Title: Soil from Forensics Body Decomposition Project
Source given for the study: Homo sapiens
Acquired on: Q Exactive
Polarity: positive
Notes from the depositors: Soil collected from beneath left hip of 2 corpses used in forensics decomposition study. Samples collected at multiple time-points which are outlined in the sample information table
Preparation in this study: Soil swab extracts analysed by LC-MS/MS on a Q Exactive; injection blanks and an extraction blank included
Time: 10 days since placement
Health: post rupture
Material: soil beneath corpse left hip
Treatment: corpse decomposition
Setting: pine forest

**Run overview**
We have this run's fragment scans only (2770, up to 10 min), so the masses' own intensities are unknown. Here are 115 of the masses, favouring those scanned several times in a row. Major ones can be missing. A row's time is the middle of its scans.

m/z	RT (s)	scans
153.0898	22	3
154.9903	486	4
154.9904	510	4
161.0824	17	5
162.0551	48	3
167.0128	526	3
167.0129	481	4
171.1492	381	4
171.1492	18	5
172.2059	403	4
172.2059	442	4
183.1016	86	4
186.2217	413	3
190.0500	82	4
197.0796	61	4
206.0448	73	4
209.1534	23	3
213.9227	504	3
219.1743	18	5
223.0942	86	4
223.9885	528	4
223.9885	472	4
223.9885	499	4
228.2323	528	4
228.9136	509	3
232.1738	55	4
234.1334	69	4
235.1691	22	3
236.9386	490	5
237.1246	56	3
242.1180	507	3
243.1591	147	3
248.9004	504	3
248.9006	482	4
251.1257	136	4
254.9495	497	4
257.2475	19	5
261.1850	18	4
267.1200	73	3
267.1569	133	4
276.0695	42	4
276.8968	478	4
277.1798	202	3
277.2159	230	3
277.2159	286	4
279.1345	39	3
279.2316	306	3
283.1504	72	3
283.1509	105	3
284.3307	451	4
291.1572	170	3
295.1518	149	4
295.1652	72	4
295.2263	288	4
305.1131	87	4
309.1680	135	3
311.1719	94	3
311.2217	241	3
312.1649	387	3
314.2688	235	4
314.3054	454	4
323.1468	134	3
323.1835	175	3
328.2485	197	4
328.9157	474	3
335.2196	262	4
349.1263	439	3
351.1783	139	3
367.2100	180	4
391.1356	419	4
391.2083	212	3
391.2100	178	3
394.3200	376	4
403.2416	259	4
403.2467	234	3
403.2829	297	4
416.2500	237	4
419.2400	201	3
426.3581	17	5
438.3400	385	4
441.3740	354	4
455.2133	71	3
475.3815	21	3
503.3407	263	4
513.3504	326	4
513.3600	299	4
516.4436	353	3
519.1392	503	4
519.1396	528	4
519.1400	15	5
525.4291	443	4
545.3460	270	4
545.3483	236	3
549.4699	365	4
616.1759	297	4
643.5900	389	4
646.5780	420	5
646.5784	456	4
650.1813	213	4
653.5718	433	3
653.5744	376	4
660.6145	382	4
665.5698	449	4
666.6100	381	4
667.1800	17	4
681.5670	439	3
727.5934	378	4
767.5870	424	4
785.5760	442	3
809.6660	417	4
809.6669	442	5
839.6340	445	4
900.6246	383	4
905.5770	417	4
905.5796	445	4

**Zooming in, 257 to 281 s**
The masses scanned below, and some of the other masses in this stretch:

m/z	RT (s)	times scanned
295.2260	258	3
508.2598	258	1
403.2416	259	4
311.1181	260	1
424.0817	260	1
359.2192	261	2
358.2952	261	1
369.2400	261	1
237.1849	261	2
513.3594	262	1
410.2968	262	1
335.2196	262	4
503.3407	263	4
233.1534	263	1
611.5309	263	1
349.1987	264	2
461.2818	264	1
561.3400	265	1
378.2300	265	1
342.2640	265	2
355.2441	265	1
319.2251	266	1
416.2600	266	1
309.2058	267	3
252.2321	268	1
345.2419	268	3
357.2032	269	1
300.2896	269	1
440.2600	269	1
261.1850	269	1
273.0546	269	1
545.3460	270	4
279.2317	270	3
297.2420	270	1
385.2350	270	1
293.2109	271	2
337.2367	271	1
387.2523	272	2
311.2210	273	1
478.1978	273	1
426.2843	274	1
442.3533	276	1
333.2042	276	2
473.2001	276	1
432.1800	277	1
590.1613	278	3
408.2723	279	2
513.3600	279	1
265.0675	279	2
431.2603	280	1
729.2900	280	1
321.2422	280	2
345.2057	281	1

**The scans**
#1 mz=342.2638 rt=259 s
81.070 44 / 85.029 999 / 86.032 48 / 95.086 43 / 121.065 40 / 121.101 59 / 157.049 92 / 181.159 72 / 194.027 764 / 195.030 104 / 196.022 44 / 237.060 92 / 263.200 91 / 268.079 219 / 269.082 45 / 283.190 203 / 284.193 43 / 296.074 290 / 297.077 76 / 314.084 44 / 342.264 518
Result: Lipid: CAR 12:1 (C19H35NO4, [M+H]+).
Annotated peaks: 81.070 = C6H9+ | 85.029 = C4H5O2+ | 95.086 = C7H11+ | 121.065 = C8H9O+ | 157.049 = C7H9O4+ (loss of C12H27N) | 181.159 = C12H21O+ (loss of C7H15NO3) | 263.200 = C17H27O2+ | 283.190 = C16H27O4+ (loss of C3H9N) | 342.264 = C19H36NO4+ (precursor)

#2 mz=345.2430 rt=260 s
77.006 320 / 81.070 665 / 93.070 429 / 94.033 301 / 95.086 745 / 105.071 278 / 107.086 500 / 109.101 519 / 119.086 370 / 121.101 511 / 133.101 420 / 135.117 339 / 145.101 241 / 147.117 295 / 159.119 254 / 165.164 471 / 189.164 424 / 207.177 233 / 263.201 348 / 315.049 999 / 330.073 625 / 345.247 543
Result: The ion is C22H33O3+.
Possible structures for C22H32O3 [M+H]+ (probability): Metenolone acetate, CC(=O)OC1CCC2C3CCC4CC(=O)C=C(C)C4(C)C3CCC12C: 17% | none of these: 83%
Annotated peaks: 81.070 = C6H9+ | 93.070 = C7H9+ | 95.086 = C7H11+ | 107.086 = C8H11+ | 109.101 = C8H13+ | 119.086 = C9H11+ | 165.164 = C12H21+ (loss of C10H12O3) | 189.164 = C14H21+ (loss of C8H12O3) | 263.201 = C17H27O2+ (loss of C5H6O)

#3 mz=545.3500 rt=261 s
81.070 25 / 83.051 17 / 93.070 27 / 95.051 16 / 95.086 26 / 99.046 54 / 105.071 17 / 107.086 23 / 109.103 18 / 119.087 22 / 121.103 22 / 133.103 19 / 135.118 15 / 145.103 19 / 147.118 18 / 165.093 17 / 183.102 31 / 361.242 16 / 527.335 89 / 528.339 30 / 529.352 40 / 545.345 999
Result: Low-mass fragments fit 107.086 C8H11+, 95.086 C7H11+, 93.070 C7H9+, 81.070 C6H9+. No confident formula. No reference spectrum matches.

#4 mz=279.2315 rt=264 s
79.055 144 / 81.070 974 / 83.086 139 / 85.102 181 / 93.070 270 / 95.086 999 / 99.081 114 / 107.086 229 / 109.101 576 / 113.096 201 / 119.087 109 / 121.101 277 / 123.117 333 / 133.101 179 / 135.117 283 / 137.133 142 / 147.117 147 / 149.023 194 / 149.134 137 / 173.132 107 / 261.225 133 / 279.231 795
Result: The ion is C18H31O2+. Likely class: Fatty Acyls.
Annotated peaks: 79.055 = C6H7+ | 81.070 = C6H9+ (loss of C12H22O2) | 83.086 = C6H11+ (loss of C12H20O2) | 85.102 = C6H13+ (loss of C12H18O2) | 93.070 = C7H9+ (loss of C11H22O2) | 95.086 = C7H11+ (loss of C11H20O2) | 99.081 = C6H11O+ (loss of C12H20O) | 107.086 = C8H11+ (loss of C10H20O2) | 109.101 = C8H13+ (loss of C10H18O2) | 113.096 = C7H13O+ (loss of C11H18O) | 123.117 = C9H15+ (loss of C9H16O2) | 137.133 = C10H17+ (loss of C8H14O2) | 279.231 = C18H31O2+ (precursor)

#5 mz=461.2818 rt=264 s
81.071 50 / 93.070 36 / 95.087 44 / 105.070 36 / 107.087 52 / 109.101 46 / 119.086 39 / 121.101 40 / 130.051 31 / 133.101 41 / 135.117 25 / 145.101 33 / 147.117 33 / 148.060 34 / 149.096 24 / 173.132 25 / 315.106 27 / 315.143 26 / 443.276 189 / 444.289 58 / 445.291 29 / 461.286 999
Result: Low-mass fragments fit 173.132 C13H17+, 119.086 C9H11+, 109.101 C8H13+, 105.070 C8H9+, 93.070 C7H9+, 81.071 C6H9+. No confident formula. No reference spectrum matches.

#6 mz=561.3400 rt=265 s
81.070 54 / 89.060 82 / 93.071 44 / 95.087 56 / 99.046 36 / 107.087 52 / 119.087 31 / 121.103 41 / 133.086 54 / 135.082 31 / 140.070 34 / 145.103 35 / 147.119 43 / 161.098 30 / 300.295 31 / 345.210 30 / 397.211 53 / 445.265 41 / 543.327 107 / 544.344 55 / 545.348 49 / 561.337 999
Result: Best ion formula, uncertain: C30H50NaO8+. The call may need more than this one scan.

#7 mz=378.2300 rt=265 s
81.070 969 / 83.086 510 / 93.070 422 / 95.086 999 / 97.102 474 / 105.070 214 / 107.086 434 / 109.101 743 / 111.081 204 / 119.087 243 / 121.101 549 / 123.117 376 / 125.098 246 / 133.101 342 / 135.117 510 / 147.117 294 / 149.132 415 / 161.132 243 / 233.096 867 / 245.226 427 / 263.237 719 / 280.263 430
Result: Low-mass fragments fit 161.132 C12H17+, 149.132 C11H17+, 123.117 C9H15+, 109.101 C8H13+, 107.086 C8H11+, 105.070 C8H9+, 97.102 C7H13+, 95.086 C7H11+, 93.070 C7H9+, 83.086 C6H11+, 81.070 C6H9+. Tentative formulas, best first: C21H33ClN3O+ 0.10. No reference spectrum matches.

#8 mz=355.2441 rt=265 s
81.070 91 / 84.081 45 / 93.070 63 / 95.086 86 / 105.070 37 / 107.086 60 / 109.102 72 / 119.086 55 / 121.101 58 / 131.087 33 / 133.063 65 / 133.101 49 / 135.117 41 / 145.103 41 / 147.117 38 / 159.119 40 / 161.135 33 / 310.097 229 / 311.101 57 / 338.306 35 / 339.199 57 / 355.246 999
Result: Low-mass fragments fit 119.086 C9H11+, 109.102 C8H13+, 107.086 C8H11+, 105.070 C8H9+, 95.086 C7H11+, 93.070 C7H9+, 84.081 C5H10N+, 81.070 C6H9+. Often a marker: 84.081 (lysine or pipecolate immonium); isomers are possible. No confident formula. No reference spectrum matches.

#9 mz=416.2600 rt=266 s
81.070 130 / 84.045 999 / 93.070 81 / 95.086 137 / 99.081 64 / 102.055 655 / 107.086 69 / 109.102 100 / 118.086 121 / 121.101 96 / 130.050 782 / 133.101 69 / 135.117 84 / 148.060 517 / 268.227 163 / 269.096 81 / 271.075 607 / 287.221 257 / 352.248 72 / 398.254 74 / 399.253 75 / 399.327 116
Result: Low-mass fragments fit 130.050 C5H8NO3+, 118.086 C5H12NO2+, 109.102 C8H13+, 107.086 C8H11+, 102.055 C4H8NO2+, 95.086 C7H11+, 93.070 C7H9+, 84.045 C4H6NO+, 81.070 C6H9+. Often a marker: 84.045 (glutamate or glutamine fragment); isomers are possible. No confident formula. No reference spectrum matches.

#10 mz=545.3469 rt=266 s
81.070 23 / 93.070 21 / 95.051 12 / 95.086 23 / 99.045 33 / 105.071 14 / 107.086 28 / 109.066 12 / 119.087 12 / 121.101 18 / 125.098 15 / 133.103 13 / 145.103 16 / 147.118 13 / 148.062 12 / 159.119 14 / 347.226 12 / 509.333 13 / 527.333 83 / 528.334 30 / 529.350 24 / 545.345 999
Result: Low-mass fragments fit 109.066 C7H9O+, 107.086 C8H11+, 95.086 C7H11+, 93.070 C7H9+, 81.070 C6H9+. No confident formula. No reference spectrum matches.

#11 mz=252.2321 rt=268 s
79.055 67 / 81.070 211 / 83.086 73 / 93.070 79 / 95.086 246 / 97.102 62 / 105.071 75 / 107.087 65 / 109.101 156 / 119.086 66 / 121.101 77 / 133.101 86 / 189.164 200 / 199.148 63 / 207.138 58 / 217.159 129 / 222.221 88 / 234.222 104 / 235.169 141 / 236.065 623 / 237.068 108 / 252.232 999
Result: Best ion formula, uncertain: C16H30NO+.
Annotated peaks: 79.055 = C6H7+ (loss of C10H23NO) | 81.070 = C6H9+ (loss of C10H21NO) | 83.086 = C6H11+ (loss of C10H19NO) | 93.070 = C7H9+ (loss of C9H21NO) | 95.086 = C7H11+ (loss of C9H19NO) | 97.102 = C7H13+ (loss of C9H17NO) | 109.101 = C8H13+ (loss of C8H17NO) | 119.086 = C9H11+ | 189.164 = C14H21+ | 222.221 = C15H28N+ (loss of CH2O) | 234.222 = C16H28N+ (loss of H2O) | 252.232 = C16H30NO+ (precursor)

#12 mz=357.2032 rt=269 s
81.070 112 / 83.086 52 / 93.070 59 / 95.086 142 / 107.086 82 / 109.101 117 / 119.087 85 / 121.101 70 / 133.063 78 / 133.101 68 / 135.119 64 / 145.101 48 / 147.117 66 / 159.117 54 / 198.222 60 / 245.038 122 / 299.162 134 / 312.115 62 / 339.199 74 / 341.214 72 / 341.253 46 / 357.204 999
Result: Best ion formula, uncertain: C20H30NaO4+.
Annotated peaks: 81.070 = C6H9+ | 83.086 = C6H11+ | 93.070 = C7H9+ | 95.086 = C7H11+ | 107.086 = C8H11+ | 109.101 = C8H13+ | 133.063 = C7H10NaO+ | 299.162 = C17H24NaO3+ (loss of C3H6O) | 357.204 = C20H30NaO4+ (precursor)

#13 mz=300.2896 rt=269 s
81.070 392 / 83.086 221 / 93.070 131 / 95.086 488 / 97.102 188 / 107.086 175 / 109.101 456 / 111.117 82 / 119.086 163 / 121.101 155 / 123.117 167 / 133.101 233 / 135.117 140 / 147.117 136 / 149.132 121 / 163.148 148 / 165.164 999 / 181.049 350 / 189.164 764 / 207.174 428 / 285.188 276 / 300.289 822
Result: Best ion formula, uncertain: C18H38NO2+.
Annotated peaks: 81.070 = C6H9+ | 83.086 = C6H11+ | 93.070 = C7H9+ | 95.086 = C7H11+ | 97.102 = C7H13+ | 107.086 = C8H11+ | 109.101 = C8H13+ | 111.117 = C8H15+ (loss of C10H23NO2) | 119.086 = C9H11+ | 123.117 = C9H15+ | 149.132 = C11H17+ | 163.148 = C12H19+ | 300.289 = C18H38NO2+ (precursor)

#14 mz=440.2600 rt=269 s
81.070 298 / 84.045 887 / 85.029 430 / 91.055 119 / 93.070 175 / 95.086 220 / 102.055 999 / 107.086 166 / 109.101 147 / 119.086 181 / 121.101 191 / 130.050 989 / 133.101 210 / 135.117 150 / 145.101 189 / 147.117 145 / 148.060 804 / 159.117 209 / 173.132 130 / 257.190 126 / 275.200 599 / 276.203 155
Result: The ion is C23H38NO7+. Likely class: Carboxylic acids and derivatives.
Annotated peaks: 81.070 = C6H9+ | 84.045 = C4H6NO+ | 85.029 = C4H5O2+ | 91.055 = C7H7+ | 93.070 = C7H9+ | 95.086 = C7H11+ | 102.055 = C4H8NO2+ | 107.086 = C8H11+ | 109.101 = C8H13+ | 119.086 = C9H11+ | 130.050 = C5H8NO3+ | 148.060 = C5H10NO4+ | 173.132 = C13H17+ | 257.190 = C18H25O+ (loss of C5H13NO6) | 275.200 = C18H27O2+ (loss of C5H11NO5)

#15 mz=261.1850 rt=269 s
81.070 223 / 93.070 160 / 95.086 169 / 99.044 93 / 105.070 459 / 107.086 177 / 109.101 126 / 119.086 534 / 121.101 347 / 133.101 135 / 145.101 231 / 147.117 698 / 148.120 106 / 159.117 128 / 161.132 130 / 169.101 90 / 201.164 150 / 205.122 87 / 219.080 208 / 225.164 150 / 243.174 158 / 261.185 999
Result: The ion is C17H25O2+.
Annotated peaks: 81.070 = C6H9+ (loss of C11H16O2) | 93.070 = C7H9+ (loss of C10H16O2) | 95.086 = C7H11+ (loss of C10H14O2) | 99.044 = C5H7O2+ (loss of C12H18) | 105.070 = C8H9+ (loss of C9H16O2) | 107.086 = C8H11+ (loss of C9H14O2) | 109.101 = C8H13+ (loss of C9H12O2) | 119.086 = C9H11+ (loss of C8H14O2) | 161.132 = C12H17+ (loss of C5H8O2) | 201.164 = C15H21+ (loss of C2H4O2) | 205.122 = C13H17O2+ (loss of C4H8) | 225.164 = C17H21+ (loss of 2 H2O) | 243.174 = C17H23O+ (loss of H2O) | 261.185 = C17H25O2+ (precursor)

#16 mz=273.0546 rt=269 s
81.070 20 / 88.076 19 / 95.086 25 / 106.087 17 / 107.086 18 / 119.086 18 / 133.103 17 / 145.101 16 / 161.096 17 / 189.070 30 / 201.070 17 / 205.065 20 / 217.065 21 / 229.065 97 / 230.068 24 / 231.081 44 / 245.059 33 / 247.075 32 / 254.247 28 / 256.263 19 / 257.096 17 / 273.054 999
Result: Precursor loses CO to 245.059, CO2 to 229.065. Low-mass fragments fit 119.086 C9H11+, 107.086 C8H11+, 95.086 C7H11+, 88.076 C4H10NO+, 81.070 C6H9+. No confident formula. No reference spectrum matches.

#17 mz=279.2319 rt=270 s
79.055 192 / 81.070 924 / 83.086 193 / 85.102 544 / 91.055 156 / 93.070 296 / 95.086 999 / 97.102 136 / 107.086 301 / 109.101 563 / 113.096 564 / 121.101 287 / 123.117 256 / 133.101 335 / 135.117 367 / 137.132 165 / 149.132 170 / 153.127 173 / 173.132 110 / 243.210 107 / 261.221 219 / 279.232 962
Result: The ion is C18H31O2+. Likely class: Fatty Acyls.
Annotated peaks: 79.055 = C6H7+ | 81.070 = C6H9+ (loss of C12H22O2) | 83.086 = C6H11+ (loss of C12H20O2) | 85.102 = C6H13+ (loss of C12H18O2) | 91.055 = C7H7+ (loss of C11H24O2) | 93.070 = C7H9+ (loss of C11H22O2) | 95.086 = C7H11+ (loss of C11H20O2) | 97.102 = C7H13+ (loss of C11H18O2) | 107.086 = C8H11+ (loss of C10H20O2) | 109.101 = C8H13+ (loss of C10H18O2) | 113.096 = C7H13O+ (loss of C11H18O) | 123.117 = C9H15+ (loss of C9H16O2) | 137.132 = C10H17+ (loss of C8H14O2) | 149.132 = C11H17+ (loss of C7H14O2) | 153.127 = C10H17O+ (loss of C8H14O) | 243.210 = C18H27+ (loss of 2 H2O) | 261.221 = C18H29O+ (loss of H2O) | 279.232 = C18H31O2+ (precursor)

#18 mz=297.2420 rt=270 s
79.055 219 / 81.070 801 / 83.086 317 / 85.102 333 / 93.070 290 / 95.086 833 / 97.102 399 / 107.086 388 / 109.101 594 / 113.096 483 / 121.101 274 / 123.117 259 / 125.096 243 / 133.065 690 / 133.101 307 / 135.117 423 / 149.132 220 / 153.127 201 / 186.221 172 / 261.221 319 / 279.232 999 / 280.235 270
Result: The ion is C18H33O3+.
Annotated peaks: 79.055 = C6H7+ | 81.070 = C6H9+ | 83.086 = C6H11+ | 85.102 = C6H13+ | 93.070 = C7H9+ | 95.086 = C7H11+ | 97.102 = C7H13+ | 107.086 = C8H11+ (loss of C10H22O3) | 109.101 = C8H13+ (loss of C10H20O3) | 113.096 = C7H13O+ (loss of C11H20O2) | 123.117 = C9H15+ (loss of C9H18O3) | 125.096 = C8H13O+ (loss of C10H20O2) | 133.065 = C9H9O+ | 149.132 = C11H17+ (loss of C7H16O3) | 153.127 = C10H17O+ (loss of C8H16O2) | 261.221 = C18H29O+ (loss of 2 H2O) | 279.232 = C18H31O2+ (loss of H2O)

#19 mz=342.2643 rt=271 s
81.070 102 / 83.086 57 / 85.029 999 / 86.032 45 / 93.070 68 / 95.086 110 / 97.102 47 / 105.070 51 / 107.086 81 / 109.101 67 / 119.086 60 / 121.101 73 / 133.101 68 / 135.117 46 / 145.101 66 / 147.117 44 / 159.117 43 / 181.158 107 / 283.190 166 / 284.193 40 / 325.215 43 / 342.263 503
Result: acylcarnitine; CAR 12:1; C19H35NO4; [M+H]+.
Annotated peaks: 81.070 = C6H9+ | 83.086 = C6H11+ | 85.029 = C4H5O2+ | 93.070 = C7H9+ | 95.086 = C7H11+ | 97.102 = C7H13+ | 105.070 = C8H9+ | 107.086 = C8H11+ | 109.101 = C8H13+ | 119.086 = C9H11+ | 181.158 = C12H21O+ (loss of C7H15NO3) | 283.190 = C16H27O4+ (loss of C3H9N) | 342.263 = C19H36NO4+ (precursor)

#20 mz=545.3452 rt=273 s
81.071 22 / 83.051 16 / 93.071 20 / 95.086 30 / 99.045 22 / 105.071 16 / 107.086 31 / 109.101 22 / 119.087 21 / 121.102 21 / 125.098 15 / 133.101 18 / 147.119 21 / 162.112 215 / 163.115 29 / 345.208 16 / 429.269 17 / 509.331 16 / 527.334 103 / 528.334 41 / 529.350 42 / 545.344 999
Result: Precursor loses H2O to 527.334. Low-mass fragments fit 109.101 C8H13+, 107.086 C8H11+, 95.086 C7H11+. No confident formula. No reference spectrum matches.

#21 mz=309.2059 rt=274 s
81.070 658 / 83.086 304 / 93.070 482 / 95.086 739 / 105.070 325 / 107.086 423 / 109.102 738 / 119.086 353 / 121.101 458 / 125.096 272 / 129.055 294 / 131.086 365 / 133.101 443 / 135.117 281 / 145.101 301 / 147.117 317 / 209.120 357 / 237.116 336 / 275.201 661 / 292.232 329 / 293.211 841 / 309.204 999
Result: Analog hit: FA 18:2;O3 | [M+H-H2O]+ | delta -2.0157 | -H2. Ion formula C18H29O4+. Treat the relationship as a lead only.
Annotated peaks: 81.070 = C6H9+ | 83.086 = C6H11+ | 93.070 = C7H9+ | 95.086 = C7H11+ | 105.070 = C8H9+ | 107.086 = C8H11+ | 109.102 = C8H13+ | 119.086 = C9H11+ (loss of C9H18O4) | 125.096 = C8H13O+ (loss of C10H16O3) | 131.086 = C10H11+ (loss of C8H18O4) | 309.204 = C18H29O4+ (precursor)

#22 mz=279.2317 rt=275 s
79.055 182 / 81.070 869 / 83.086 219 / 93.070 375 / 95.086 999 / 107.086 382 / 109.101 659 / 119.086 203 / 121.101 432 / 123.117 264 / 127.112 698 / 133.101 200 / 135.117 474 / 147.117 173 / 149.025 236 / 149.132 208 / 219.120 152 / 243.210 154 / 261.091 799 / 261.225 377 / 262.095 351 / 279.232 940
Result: Probably FA 18:3, C18H30O2, as [M+H]+.
Annotated peaks: 79.055 = C6H7+ | 81.070 = C6H9+ (loss of C12H22O2) | 83.086 = C6H11+ (loss of C12H20O2) | 93.070 = C7H9+ (loss of C11H22O2) | 95.086 = C7H11+ (loss of C11H20O2) | 107.086 = C8H11+ (loss of C10H20O2) | 109.101 = C8H13+ (loss of C10H18O2) | 119.086 = C9H11+ (loss of C9H20O2) | 123.117 = C9H15+ (loss of C9H16O2) | 127.112 = C8H15O+ (loss of C10H16O) | 149.132 = C11H17+ (loss of C7H14O2) | 243.210 = C18H27+ (loss of 2 H2O) | 279.232 = C18H31O2+ (precursor)

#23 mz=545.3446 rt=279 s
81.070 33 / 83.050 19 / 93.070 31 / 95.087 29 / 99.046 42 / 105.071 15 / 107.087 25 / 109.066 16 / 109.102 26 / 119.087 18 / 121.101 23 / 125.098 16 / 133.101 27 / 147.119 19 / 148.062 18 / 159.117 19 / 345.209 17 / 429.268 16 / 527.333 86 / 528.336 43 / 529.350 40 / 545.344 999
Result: Low-mass fragments fit 109.102 C8H13+, 93.070 C7H9+, 83.050 C5H7O+, 81.070 C6H9+. No confident formula. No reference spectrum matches.

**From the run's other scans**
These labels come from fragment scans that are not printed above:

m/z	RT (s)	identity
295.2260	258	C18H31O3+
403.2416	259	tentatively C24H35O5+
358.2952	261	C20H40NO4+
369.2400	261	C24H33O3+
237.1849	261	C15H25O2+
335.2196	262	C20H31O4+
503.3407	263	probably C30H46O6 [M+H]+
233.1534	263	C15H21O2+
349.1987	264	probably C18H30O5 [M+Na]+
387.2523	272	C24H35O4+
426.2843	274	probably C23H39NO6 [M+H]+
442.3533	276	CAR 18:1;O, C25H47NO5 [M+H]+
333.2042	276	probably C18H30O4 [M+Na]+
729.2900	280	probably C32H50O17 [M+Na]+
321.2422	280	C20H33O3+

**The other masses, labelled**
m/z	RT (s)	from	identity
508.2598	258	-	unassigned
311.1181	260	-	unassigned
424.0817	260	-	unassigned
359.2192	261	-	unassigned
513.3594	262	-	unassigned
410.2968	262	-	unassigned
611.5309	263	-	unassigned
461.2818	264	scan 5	unassigned
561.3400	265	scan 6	tentatively C30H50NaO8+
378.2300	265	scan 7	unassigned
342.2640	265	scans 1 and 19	CAR 12:1, C19H35NO4 [M+H]+
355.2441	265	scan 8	unassigned
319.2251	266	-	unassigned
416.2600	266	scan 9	unassigned
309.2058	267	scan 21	C18H29O4+
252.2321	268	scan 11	tentatively C16H30NO+
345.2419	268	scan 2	C22H33O3+
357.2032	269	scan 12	tentatively C20H30NaO4+
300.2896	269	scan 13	tentatively C18H38NO2+
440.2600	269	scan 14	C23H38NO7+
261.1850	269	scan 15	C17H25O2+
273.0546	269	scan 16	unassigned
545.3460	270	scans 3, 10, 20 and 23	unassigned
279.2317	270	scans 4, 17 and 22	likely FA 18:3, C18H30O2 [M+H]+
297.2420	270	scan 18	C18H33O3+
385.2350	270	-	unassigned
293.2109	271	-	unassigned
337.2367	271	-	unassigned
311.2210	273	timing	probably [M+H]+ of the molecule that gives 333.2042 (C18H30O4)
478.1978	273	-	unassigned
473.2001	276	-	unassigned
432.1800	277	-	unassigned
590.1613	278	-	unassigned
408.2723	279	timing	probably [M+H-H2O]+ of the molecule that gives 426.2843 (C23H39NO6)
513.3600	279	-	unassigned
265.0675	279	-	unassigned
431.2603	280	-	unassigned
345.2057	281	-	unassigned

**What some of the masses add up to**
- At 274 s, 2 masses probably come from one molecule, C23H39NO6: 426.2843 [M+H]+ and 408.2723 [M+H-H2O]+.
- At 276 s, 2 masses probably come from one molecule, C18H30O4: 333.2042 [M+Na]+ and 311.2210 [M+H]+.